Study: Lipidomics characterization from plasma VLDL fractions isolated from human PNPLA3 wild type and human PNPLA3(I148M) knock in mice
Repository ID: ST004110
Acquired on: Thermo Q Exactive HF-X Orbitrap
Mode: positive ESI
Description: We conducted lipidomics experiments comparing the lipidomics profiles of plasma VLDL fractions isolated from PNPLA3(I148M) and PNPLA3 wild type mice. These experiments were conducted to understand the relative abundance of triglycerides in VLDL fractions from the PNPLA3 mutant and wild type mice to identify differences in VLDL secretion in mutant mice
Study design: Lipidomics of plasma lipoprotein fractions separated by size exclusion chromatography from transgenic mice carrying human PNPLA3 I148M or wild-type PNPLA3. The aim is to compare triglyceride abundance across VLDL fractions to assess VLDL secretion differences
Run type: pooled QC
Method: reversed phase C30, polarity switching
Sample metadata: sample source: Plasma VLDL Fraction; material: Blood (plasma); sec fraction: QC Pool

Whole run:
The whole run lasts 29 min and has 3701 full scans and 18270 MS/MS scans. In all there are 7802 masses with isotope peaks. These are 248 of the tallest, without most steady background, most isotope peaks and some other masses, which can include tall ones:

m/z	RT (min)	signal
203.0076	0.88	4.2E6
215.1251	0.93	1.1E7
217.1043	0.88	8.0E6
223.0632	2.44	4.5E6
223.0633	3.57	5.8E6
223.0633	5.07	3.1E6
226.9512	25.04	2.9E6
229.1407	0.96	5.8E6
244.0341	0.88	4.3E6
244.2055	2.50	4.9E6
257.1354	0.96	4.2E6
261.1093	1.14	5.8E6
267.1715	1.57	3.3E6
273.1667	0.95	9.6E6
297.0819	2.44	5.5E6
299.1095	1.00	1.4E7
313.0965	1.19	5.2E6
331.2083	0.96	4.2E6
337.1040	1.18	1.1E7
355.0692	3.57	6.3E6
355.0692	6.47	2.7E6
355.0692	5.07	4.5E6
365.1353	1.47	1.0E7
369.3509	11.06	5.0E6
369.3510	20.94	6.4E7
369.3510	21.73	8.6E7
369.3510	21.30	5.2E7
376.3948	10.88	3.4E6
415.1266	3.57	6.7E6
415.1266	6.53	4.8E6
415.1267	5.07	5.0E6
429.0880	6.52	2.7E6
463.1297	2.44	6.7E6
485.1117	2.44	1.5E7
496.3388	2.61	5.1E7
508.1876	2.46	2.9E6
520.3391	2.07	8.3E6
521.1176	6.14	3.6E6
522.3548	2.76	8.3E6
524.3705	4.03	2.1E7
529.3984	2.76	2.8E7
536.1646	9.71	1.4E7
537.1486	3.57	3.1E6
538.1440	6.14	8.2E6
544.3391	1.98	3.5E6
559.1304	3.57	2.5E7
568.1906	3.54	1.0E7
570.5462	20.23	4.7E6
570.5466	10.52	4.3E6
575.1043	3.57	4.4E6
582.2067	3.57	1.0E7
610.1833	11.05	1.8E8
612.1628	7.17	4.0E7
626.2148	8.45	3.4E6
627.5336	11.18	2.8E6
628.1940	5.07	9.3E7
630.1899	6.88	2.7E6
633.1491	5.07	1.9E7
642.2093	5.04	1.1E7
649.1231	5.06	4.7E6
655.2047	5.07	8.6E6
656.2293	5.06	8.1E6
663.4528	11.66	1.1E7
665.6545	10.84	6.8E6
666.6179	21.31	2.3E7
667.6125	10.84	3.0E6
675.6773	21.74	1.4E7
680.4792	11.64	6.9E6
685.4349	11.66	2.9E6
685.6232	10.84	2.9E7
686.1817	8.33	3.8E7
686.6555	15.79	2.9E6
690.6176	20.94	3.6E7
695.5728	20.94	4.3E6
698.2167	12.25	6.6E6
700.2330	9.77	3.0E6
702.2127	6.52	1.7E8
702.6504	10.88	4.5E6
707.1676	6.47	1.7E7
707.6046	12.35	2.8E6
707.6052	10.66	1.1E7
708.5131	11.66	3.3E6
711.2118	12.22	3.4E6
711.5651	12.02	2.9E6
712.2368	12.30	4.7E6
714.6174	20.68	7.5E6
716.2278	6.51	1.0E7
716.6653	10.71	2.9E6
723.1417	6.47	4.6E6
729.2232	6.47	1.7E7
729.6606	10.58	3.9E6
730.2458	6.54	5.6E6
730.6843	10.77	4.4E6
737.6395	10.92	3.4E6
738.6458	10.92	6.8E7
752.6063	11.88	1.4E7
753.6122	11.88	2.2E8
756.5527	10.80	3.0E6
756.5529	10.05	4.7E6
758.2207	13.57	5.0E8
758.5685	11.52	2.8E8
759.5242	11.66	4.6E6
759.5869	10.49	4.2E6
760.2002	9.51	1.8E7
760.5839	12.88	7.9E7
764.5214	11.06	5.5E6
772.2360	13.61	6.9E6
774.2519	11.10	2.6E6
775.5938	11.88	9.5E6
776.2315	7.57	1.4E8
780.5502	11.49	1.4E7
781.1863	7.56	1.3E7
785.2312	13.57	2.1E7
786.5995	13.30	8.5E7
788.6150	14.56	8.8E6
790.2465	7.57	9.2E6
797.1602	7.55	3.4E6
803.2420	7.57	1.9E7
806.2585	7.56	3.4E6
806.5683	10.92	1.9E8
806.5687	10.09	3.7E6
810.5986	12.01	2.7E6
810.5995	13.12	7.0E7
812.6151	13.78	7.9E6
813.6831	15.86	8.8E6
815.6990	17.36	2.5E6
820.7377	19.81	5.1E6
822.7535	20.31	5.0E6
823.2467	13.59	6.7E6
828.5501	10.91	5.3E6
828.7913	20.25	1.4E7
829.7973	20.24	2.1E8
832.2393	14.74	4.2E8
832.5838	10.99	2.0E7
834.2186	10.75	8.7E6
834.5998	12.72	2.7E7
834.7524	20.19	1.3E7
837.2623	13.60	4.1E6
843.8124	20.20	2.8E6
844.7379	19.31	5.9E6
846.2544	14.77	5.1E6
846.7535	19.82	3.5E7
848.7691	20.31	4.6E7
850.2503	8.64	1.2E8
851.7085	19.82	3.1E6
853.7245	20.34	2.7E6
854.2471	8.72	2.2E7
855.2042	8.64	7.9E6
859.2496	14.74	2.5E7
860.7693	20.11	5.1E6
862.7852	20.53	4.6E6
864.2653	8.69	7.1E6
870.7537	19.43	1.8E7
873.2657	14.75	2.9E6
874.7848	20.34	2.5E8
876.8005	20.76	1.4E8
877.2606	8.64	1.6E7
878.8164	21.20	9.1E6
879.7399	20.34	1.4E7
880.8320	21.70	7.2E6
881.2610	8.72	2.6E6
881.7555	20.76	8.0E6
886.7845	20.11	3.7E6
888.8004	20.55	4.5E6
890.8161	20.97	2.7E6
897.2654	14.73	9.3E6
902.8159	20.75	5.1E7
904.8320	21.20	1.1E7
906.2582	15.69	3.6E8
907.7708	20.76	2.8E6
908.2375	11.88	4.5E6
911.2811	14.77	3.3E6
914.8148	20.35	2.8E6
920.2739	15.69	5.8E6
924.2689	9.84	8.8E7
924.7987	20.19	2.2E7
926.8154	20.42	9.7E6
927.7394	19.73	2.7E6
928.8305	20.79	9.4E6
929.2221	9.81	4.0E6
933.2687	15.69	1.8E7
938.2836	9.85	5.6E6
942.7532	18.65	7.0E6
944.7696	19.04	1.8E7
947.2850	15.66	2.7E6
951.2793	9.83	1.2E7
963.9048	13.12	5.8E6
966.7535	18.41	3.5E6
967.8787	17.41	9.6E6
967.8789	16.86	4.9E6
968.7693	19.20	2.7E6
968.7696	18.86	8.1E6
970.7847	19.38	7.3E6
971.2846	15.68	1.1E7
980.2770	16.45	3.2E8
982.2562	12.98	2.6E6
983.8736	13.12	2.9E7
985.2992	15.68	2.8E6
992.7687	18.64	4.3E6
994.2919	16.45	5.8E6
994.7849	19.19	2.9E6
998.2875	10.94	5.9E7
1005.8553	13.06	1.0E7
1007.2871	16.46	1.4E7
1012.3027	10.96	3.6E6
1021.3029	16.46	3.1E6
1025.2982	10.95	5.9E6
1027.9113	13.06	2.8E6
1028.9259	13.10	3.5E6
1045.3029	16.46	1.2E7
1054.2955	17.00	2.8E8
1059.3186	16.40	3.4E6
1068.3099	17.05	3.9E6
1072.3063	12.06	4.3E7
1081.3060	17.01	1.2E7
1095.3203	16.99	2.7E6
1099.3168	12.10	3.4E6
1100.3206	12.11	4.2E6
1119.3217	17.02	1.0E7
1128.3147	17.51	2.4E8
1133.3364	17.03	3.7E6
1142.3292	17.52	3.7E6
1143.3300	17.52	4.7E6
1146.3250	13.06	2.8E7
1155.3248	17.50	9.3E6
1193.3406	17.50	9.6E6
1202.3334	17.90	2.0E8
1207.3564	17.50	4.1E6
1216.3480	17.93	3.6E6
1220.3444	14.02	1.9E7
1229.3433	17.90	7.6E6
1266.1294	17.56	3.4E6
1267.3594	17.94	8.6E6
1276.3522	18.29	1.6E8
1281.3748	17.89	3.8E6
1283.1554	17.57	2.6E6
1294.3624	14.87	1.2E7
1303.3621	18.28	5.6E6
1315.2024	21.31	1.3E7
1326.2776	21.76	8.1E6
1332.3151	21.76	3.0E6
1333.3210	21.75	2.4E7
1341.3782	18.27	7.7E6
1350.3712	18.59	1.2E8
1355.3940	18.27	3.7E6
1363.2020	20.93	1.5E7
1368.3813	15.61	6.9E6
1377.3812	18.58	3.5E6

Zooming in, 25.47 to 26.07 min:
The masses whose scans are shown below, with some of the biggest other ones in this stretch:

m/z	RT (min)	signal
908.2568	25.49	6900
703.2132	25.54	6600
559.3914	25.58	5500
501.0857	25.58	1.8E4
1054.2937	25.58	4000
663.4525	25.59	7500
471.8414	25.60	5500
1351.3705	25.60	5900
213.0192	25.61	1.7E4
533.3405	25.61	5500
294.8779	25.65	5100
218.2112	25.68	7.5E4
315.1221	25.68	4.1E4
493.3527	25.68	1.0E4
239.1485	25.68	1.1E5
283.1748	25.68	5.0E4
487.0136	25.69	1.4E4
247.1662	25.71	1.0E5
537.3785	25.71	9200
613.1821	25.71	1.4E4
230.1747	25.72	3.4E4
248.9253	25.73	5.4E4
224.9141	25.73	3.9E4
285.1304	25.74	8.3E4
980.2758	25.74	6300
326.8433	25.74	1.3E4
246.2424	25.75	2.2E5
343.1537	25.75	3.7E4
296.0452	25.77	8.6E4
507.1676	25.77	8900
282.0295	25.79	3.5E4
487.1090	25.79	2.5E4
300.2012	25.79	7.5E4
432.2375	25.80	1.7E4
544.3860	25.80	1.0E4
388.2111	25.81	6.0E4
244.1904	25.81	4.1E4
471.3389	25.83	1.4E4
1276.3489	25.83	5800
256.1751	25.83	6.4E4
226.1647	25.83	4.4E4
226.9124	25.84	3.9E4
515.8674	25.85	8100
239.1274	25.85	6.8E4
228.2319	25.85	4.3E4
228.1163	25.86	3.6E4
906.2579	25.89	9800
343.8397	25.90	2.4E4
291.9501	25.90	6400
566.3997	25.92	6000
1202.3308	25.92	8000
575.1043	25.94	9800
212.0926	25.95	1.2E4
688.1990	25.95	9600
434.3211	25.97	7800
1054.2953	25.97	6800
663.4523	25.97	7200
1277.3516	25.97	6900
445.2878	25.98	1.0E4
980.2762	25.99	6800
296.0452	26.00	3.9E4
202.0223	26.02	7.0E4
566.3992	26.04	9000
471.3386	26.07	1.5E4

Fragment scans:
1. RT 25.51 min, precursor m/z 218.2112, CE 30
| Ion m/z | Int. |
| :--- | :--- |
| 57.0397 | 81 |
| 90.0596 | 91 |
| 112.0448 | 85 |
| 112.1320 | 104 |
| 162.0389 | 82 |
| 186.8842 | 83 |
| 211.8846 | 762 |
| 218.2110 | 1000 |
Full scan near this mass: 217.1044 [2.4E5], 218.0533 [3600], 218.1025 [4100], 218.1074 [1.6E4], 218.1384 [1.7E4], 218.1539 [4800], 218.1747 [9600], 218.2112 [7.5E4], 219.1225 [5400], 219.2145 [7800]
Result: Best ion formula, uncertain: C12H28NO2+.

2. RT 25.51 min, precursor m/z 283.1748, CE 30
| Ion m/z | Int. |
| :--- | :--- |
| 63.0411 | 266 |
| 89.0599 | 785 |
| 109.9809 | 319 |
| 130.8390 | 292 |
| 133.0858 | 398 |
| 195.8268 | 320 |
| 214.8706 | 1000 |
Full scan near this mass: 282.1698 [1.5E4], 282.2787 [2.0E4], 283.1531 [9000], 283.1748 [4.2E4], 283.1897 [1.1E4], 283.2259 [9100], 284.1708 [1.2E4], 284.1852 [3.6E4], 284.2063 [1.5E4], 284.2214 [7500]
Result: Best ion formula, uncertain: C12H27O7+. Much of the strong signal is not assigned to this ion. The spectrum may be mixed.

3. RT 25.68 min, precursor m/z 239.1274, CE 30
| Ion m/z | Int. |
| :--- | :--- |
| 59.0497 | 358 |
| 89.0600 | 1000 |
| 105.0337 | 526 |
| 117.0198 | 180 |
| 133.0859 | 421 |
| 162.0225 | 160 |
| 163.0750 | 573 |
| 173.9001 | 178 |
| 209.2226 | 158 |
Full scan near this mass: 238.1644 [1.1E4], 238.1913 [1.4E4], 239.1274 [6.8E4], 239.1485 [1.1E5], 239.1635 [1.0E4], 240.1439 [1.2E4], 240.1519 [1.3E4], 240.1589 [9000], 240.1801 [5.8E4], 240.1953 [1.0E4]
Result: Best ion formula, uncertain: C13H19O4+. The call may need more than this one scan. Confidence 0.84. The spectrum may be mixed.
Assigned peaks:
- 59.0497 C3H7O+ (C10H12O3 lost)
- 89.0600 C4H9O2+ (C9H10O2 lost)
- 105.0337 C7H5O+ (C6H14O3 lost)
- 133.0859 C6H13O3+ (C7H6O lost)
- 163.0750 C10H11O2+ (C3H8O2 lost)

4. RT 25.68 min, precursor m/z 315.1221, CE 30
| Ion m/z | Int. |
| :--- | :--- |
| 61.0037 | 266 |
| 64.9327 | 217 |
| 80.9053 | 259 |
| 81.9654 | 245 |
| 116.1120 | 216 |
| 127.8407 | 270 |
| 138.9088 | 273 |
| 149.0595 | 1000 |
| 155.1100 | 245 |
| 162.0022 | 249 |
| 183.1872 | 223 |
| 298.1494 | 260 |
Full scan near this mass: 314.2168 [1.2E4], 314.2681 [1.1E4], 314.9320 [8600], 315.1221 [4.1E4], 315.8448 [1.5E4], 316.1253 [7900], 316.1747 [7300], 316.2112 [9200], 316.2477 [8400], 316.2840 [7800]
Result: Best ion formula, uncertain: C18H19O5+. Much of the strong signal is not assigned to this ion.

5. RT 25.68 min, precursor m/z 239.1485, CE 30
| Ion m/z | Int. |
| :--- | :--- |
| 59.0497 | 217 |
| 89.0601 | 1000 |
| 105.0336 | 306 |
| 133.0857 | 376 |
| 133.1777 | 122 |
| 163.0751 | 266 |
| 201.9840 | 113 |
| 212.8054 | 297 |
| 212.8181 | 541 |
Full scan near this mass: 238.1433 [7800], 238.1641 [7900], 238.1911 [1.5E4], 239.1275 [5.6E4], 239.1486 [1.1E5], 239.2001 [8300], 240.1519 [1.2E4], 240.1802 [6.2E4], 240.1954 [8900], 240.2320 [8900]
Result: Likely formula C10H22O6 ([M+H]+, ion C10H23O6+). Confidence 0.95.
Assigned peaks:
- 59.0497 C3H7O+ (C7H16O5 lost)
- 89.0601 C4H9O2+ (C6H14O4 lost)
- 105.0336 C7H5O+
- 133.0857 C6H13O3+ (C4H10O3 lost)

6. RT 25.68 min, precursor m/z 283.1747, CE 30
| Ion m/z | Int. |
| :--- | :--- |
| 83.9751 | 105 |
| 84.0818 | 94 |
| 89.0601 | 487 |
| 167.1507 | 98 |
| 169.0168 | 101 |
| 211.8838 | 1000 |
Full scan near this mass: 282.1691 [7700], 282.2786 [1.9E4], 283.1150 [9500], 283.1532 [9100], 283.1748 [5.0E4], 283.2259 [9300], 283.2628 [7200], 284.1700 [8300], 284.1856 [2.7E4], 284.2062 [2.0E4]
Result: Best ion formula, uncertain: C12H27O7+. Much of the strong signal is not assigned to this ion. The spectrum may be mixed.

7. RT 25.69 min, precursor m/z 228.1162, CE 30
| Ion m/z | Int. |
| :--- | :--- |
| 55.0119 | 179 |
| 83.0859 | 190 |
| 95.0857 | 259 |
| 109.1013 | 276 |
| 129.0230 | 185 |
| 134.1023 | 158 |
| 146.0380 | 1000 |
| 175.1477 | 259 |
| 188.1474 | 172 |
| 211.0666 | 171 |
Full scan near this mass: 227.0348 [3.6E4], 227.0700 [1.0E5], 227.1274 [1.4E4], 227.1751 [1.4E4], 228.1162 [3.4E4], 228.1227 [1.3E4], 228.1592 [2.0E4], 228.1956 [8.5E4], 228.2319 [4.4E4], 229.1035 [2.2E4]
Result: Small ions: 109.1013 C8H13+, 95.0857 C7H11+, 83.0859 C6H11+. Formula candidates: C10H18N3OS+ 0.44. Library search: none. The spectrum may be mixed.

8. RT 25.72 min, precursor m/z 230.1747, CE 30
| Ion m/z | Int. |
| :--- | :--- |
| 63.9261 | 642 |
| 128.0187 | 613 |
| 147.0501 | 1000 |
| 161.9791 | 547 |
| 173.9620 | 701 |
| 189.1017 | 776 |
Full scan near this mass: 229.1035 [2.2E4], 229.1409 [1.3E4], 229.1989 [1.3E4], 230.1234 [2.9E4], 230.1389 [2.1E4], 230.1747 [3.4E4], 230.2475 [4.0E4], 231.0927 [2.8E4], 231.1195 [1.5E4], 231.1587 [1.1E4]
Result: Best ion formula, uncertain: C12H24NO3+. Much of the strong signal is not assigned to this ion. The spectrum may be mixed.

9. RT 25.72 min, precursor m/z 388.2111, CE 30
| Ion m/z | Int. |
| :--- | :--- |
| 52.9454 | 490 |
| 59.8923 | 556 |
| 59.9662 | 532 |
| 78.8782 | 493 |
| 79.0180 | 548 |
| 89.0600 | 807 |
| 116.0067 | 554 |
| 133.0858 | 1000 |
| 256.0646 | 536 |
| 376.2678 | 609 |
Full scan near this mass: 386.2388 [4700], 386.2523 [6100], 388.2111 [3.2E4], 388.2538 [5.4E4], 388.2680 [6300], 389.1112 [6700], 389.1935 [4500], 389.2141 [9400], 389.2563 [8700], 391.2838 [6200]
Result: Best ion formula, uncertain: C22H30NO5+. Much of the strong signal is not assigned to this ion. The spectrum may be mixed.

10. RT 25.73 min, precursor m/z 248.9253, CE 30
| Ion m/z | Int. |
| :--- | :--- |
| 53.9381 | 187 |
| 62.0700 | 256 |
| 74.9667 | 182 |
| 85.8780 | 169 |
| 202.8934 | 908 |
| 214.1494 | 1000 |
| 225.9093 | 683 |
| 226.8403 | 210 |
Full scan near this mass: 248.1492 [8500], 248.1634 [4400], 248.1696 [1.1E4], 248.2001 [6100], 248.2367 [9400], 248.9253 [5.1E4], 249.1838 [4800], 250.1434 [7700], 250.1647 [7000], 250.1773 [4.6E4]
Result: Likely inorganic or metal-containing ion. Confidence 0.65.

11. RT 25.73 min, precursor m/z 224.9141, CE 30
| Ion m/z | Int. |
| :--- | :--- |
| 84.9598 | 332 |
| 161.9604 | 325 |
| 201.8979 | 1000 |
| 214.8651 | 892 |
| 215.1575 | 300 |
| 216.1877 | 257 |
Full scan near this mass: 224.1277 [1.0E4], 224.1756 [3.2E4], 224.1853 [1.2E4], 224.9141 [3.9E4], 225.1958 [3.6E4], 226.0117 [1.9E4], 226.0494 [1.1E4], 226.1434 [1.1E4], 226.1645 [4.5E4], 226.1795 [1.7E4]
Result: Likely inorganic or metal-containing ion. Confidence 0.65. The spectrum may be mixed.

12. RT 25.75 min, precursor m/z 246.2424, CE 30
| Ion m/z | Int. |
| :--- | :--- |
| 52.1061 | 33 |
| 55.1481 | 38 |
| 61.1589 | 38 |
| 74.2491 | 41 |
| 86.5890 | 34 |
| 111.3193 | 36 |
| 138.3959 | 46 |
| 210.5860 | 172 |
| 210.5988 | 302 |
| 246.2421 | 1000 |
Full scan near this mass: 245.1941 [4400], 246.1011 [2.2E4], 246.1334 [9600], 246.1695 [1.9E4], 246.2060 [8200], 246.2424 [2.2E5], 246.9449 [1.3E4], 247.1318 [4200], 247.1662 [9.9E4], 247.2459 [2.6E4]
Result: The ion is C14H32NO2+. A better scan would help confirm this.

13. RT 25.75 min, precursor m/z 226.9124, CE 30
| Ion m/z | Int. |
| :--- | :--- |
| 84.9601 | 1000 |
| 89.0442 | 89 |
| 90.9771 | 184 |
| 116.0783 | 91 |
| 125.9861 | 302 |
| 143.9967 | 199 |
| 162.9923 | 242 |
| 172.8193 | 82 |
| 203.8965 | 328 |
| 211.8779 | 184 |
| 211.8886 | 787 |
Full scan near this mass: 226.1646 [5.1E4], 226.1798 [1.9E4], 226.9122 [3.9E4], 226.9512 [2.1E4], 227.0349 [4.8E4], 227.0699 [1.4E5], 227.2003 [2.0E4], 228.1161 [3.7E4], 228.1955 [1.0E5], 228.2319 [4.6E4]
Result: Likely inorganic or metal-containing ion. Confidence 0.80. The spectrum may be mixed.

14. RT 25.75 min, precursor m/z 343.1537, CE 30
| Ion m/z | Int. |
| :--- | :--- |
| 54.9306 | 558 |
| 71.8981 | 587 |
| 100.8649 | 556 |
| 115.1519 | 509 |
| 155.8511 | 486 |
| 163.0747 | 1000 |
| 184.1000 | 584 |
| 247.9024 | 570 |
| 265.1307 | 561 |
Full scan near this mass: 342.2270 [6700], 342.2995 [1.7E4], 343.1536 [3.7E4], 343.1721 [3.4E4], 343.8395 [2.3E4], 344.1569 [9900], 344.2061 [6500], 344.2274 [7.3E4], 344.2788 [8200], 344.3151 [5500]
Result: Best ion formula, uncertain: C20H23O5+. Much of the strong signal is not assigned to this ion. The spectrum may be mixed.

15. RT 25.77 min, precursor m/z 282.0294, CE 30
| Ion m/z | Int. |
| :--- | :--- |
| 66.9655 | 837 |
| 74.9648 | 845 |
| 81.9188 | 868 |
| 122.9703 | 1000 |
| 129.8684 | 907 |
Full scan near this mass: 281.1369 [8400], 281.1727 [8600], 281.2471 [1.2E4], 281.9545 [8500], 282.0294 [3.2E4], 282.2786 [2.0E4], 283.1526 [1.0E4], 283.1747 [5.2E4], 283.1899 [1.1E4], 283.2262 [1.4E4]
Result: Likely inorganic or metal-containing ion. Confidence 0.65. The spectrum may be mixed.

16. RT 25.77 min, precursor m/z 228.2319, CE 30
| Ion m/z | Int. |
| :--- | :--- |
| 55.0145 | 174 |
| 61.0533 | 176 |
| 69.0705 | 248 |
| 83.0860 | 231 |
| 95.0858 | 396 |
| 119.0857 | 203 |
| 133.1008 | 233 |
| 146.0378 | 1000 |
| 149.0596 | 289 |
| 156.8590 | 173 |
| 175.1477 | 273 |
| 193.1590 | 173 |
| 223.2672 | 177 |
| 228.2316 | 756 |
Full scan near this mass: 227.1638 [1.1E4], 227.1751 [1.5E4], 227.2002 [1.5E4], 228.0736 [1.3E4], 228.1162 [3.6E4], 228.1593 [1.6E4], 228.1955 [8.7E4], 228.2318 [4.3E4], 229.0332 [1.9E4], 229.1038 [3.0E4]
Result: Best ion formula, uncertain: C14H30NO+. The call may need more than this one scan. Much of the strong signal is not assigned to this ion. The spectrum may be mixed.

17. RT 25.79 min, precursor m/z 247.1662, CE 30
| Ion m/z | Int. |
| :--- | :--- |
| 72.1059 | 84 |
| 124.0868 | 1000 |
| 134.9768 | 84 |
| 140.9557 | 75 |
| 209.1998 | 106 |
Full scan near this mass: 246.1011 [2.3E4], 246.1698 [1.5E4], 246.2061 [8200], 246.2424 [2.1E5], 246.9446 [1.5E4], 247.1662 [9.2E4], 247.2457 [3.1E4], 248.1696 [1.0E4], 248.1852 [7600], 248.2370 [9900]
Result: Possibly a dimer of the ion at 124.0868. Small ions: 124.0868 C6H10N3+. Formula candidates: C12H19N6+ 0.29. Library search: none.

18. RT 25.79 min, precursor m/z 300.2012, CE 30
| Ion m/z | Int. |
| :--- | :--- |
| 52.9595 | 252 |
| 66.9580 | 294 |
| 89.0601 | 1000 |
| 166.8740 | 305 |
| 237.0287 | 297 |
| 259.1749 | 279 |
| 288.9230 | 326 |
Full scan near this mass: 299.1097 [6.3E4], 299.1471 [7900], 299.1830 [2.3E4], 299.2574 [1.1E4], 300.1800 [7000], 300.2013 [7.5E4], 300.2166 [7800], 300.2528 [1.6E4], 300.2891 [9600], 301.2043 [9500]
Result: Best ion formula, uncertain: C12H30NO7+. This ion alone may not settle the call. Much of the strong signal is not assigned to this ion.

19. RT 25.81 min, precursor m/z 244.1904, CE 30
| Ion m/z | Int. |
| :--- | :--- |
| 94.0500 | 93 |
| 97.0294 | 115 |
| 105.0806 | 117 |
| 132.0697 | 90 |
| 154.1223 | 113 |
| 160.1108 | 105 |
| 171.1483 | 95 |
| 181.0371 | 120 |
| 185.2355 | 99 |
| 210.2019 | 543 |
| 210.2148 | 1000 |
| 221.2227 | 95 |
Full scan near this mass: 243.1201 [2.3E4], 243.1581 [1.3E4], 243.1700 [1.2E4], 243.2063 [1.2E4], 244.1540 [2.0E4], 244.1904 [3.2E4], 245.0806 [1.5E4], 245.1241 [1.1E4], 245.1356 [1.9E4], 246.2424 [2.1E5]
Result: Best ion formula, uncertain: C13H26NO3+. Much of the strong signal is not assigned to this ion.

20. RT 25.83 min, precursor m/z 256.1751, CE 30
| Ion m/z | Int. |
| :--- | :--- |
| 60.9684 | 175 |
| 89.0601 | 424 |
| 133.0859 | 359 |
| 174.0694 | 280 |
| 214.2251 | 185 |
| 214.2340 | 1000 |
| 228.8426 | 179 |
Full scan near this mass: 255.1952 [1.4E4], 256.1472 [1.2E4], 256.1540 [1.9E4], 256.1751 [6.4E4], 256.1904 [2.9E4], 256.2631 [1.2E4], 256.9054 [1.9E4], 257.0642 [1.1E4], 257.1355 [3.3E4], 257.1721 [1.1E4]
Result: Formula: undetermined. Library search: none. The spectrum may be mixed.

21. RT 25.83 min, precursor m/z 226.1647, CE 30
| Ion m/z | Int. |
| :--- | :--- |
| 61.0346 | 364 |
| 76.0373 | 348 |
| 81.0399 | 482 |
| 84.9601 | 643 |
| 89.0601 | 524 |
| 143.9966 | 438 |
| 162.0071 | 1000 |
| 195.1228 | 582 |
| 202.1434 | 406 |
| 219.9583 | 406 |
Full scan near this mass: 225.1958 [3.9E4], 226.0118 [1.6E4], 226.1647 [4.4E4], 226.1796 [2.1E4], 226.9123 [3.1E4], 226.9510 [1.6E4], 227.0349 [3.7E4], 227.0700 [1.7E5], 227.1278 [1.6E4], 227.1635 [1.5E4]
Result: Best ion formula, uncertain: C9H24NO5+. The call may need more than this one scan. Much of the strong signal is not assigned to this ion. The spectrum may be mixed.

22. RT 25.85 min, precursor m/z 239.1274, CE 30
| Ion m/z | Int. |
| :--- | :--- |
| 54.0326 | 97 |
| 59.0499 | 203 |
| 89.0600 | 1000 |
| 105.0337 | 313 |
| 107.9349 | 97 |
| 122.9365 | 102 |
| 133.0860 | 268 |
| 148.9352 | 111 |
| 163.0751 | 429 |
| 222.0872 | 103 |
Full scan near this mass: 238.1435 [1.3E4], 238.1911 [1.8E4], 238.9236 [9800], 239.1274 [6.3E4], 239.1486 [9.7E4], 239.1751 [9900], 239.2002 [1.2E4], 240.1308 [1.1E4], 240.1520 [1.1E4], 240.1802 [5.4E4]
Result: Best ion formula, uncertain: C13H19O4+. The call may need more than this one scan. Confidence 0.84. The spectrum may be mixed.
Assigned peaks:
- 59.0499 C3H7O+ (C10H12O3 lost)
- 89.0600 C4H9O2+ (C9H10O2 lost)
- 105.0337 C7H5O+ (C6H14O3 lost)
- 133.0860 C6H13O3+ (C7H6O lost)
- 163.0751 C10H11O2+ (C3H8O2 lost)

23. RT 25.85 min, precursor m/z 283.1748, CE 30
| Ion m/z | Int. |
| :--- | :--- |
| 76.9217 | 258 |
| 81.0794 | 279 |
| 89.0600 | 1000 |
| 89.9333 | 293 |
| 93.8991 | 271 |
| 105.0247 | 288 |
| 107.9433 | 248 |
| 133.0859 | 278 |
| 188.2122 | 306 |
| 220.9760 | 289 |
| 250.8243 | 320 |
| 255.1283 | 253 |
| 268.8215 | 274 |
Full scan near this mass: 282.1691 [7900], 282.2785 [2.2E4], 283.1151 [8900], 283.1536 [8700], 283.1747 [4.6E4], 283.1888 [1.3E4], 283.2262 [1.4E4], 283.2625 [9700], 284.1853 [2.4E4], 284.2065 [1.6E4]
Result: [M+H]+ of C12H26O7; a weak lead is Hexaethylene glycol, OCCOCCOCCOCCOCCOCCO or something close to it. Much of the strong signal is not assigned to this ion. The spectrum may be mixed.

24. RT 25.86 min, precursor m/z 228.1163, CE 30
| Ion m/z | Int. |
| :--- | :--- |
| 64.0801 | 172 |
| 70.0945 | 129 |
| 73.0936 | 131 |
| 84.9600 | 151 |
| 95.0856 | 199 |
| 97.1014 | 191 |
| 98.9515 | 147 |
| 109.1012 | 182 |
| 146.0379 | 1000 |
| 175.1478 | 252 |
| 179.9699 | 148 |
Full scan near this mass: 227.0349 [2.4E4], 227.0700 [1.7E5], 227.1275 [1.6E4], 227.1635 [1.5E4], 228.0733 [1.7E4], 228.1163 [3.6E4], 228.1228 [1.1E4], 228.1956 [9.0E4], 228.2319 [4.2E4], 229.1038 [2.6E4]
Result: Small ions: 109.1012 C8H13+, 97.1014 C7H13+, 95.0856 C7H11+. Formula candidates: C10H18N3OS+ 0.26. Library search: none. The spectrum may be mixed.

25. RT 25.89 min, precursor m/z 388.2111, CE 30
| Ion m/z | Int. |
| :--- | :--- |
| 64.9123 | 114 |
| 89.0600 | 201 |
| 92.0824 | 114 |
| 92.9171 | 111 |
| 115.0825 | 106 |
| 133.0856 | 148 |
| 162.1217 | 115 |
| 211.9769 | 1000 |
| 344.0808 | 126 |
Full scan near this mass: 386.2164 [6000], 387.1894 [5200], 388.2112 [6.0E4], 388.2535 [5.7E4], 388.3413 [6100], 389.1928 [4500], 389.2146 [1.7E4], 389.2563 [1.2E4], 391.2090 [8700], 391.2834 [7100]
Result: Best ion formula, uncertain: C22H30NO5+. A better scan would help confirm this. Much of the strong signal is not assigned to this ion. The spectrum may be mixed.

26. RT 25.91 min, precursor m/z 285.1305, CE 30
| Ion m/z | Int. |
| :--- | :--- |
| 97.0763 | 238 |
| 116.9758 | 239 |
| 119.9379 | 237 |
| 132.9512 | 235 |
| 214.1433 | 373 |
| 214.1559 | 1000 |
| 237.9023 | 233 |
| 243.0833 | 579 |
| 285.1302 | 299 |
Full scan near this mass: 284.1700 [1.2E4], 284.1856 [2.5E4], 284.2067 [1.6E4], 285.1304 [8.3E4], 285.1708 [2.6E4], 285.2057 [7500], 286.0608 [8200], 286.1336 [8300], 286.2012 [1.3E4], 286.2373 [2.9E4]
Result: Neutral losses: C3H6 to 243.0833. Small ions: 97.0763 C5H9N2+. Formula: undetermined. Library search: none.

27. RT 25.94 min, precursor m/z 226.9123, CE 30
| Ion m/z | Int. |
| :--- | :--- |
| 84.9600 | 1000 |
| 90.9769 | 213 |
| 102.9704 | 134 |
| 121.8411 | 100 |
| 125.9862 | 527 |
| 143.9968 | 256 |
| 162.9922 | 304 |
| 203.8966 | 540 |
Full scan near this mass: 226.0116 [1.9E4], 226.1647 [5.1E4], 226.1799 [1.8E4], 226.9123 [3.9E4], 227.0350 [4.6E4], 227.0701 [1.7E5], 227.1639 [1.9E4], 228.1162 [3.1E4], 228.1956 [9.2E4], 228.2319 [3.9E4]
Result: Likely inorganic or metal-containing ion. Confidence 0.80. The spectrum may be mixed.

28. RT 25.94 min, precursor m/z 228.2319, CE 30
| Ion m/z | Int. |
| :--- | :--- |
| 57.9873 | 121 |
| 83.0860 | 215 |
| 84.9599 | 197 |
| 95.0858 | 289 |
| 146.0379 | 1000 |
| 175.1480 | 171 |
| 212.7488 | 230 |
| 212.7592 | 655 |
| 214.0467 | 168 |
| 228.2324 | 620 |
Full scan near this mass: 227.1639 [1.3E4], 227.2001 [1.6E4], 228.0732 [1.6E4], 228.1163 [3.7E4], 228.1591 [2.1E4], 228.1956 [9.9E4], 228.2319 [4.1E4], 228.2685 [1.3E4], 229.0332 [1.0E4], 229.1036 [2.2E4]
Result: Best ion formula, uncertain: C14H30NO+. Much of the strong signal is not assigned to this ion. The spectrum may be mixed.

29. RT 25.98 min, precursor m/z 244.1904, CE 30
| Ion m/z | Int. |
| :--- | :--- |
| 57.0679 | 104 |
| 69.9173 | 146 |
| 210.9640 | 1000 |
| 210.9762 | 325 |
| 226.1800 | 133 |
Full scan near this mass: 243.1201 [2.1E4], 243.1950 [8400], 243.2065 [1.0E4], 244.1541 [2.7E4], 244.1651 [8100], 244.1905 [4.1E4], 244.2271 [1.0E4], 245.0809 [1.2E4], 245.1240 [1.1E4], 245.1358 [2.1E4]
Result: Best ion formula, uncertain: C13H26NO3+. Much of the strong signal is not assigned to this ion. The spectrum may be mixed.

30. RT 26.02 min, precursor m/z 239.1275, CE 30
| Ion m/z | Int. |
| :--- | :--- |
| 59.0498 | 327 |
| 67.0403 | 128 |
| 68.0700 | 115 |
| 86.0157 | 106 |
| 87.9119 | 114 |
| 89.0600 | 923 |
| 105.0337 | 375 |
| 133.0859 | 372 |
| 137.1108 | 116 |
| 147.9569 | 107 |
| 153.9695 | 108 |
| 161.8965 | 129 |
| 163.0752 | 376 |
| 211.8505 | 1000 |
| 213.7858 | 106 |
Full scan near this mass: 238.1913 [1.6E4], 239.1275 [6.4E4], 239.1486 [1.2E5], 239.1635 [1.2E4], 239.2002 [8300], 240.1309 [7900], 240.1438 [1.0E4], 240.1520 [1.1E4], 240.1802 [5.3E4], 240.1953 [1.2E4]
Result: Best ion formula, uncertain: C13H19O4+. The call may need more than this one scan. Confidence 0.84. The spectrum may be mixed.
Assigned peaks:
- 59.0498 C3H7O+ (C10H12O3 lost)
- 89.0600 C4H9O2+ (C9H10O2 lost)
- 105.0337 C7H5O+ (C6H14O3 lost)
- 133.0859 C6H13O3+ (C7H6O lost)
- 163.0752 C10H11O2+ (C3H8O2 lost)

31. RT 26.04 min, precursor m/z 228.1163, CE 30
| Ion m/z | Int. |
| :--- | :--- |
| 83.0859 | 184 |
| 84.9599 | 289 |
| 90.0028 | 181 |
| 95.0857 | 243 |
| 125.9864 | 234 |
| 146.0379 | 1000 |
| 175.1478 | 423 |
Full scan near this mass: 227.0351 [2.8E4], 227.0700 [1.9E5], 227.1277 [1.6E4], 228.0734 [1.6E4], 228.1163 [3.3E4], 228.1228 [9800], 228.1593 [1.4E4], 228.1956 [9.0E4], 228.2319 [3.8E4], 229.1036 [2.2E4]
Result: Small ions: 95.0857 C7H11+, 83.0859 C6H11+. Formula: undetermined. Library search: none. The spectrum may be mixed.

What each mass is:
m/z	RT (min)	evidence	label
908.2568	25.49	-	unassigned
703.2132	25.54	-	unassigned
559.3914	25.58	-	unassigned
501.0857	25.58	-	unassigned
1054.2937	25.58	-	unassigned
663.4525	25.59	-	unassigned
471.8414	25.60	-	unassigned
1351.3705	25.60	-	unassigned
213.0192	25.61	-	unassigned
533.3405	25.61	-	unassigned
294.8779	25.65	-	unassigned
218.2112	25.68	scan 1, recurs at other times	tentatively C12H28NO2+ (perhaps background, or a peak's tail)
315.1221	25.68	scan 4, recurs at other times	tentatively C18H19O5+ (the spectrum may be mixed) (perhaps background, or a peak's tail)
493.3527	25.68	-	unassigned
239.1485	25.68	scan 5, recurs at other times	probably C10H22O6 [M+H]+ (perhaps background, or a peak's tail)
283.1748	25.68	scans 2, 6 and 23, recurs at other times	tentatively Hexaethylene glycol or an isomer, C12H26O7 [M+H]+ (the spectrum may be mixed), usually a lab contaminant (perhaps background, or a peak's tail)
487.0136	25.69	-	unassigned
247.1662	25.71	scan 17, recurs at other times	unassigned (perhaps background, or a peak's tail)
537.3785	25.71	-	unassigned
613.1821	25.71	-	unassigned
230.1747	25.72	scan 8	tentatively C12H24NO3+ (the spectrum may be mixed)
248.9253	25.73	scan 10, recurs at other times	probably an inorganic or metal-containing ion (perhaps background, or a peak's tail)
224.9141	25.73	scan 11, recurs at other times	probably an inorganic or metal-containing ion (perhaps background, or a peak's tail)
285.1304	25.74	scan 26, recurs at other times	unassigned (perhaps background, or a peak's tail)
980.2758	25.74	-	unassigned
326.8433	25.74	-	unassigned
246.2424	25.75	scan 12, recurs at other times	probably C14H32NO2+ (perhaps background, or a peak's tail)
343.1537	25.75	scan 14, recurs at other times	tentatively C20H23O5+ (the spectrum may be mixed) (perhaps background, or a peak's tail)
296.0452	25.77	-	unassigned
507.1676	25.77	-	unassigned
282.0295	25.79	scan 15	probably an inorganic or metal-containing ion
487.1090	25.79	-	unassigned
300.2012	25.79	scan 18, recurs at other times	tentatively C12H30NO7+ (the spectrum may be mixed) (perhaps background, or a peak's tail)
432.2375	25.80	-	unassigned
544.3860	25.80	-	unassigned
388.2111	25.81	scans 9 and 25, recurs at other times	tentatively C22H30NO5+ (the spectrum may be mixed) (perhaps background, or a peak's tail)
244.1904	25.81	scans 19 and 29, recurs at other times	tentatively C13H26NO3+ (the spectrum may be mixed) (perhaps background, or a peak's tail)
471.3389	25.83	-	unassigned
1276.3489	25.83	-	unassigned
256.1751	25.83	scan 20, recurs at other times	unassigned (perhaps background, or a peak's tail)
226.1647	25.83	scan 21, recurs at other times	tentatively C9H24NO5+ (the spectrum may be mixed) (perhaps background, or a peak's tail)
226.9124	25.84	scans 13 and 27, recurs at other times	probably an inorganic or metal-containing ion (perhaps background, or a peak's tail)
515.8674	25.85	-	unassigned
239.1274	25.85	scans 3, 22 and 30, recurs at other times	tentatively C13H19O4+ (the spectrum may be mixed) (perhaps background, or a peak's tail)
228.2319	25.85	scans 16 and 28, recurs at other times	tentatively C14H30NO+ (the spectrum may be mixed) (perhaps background, or a peak's tail)
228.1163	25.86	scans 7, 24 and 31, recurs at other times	unassigned (perhaps background, or a peak's tail)
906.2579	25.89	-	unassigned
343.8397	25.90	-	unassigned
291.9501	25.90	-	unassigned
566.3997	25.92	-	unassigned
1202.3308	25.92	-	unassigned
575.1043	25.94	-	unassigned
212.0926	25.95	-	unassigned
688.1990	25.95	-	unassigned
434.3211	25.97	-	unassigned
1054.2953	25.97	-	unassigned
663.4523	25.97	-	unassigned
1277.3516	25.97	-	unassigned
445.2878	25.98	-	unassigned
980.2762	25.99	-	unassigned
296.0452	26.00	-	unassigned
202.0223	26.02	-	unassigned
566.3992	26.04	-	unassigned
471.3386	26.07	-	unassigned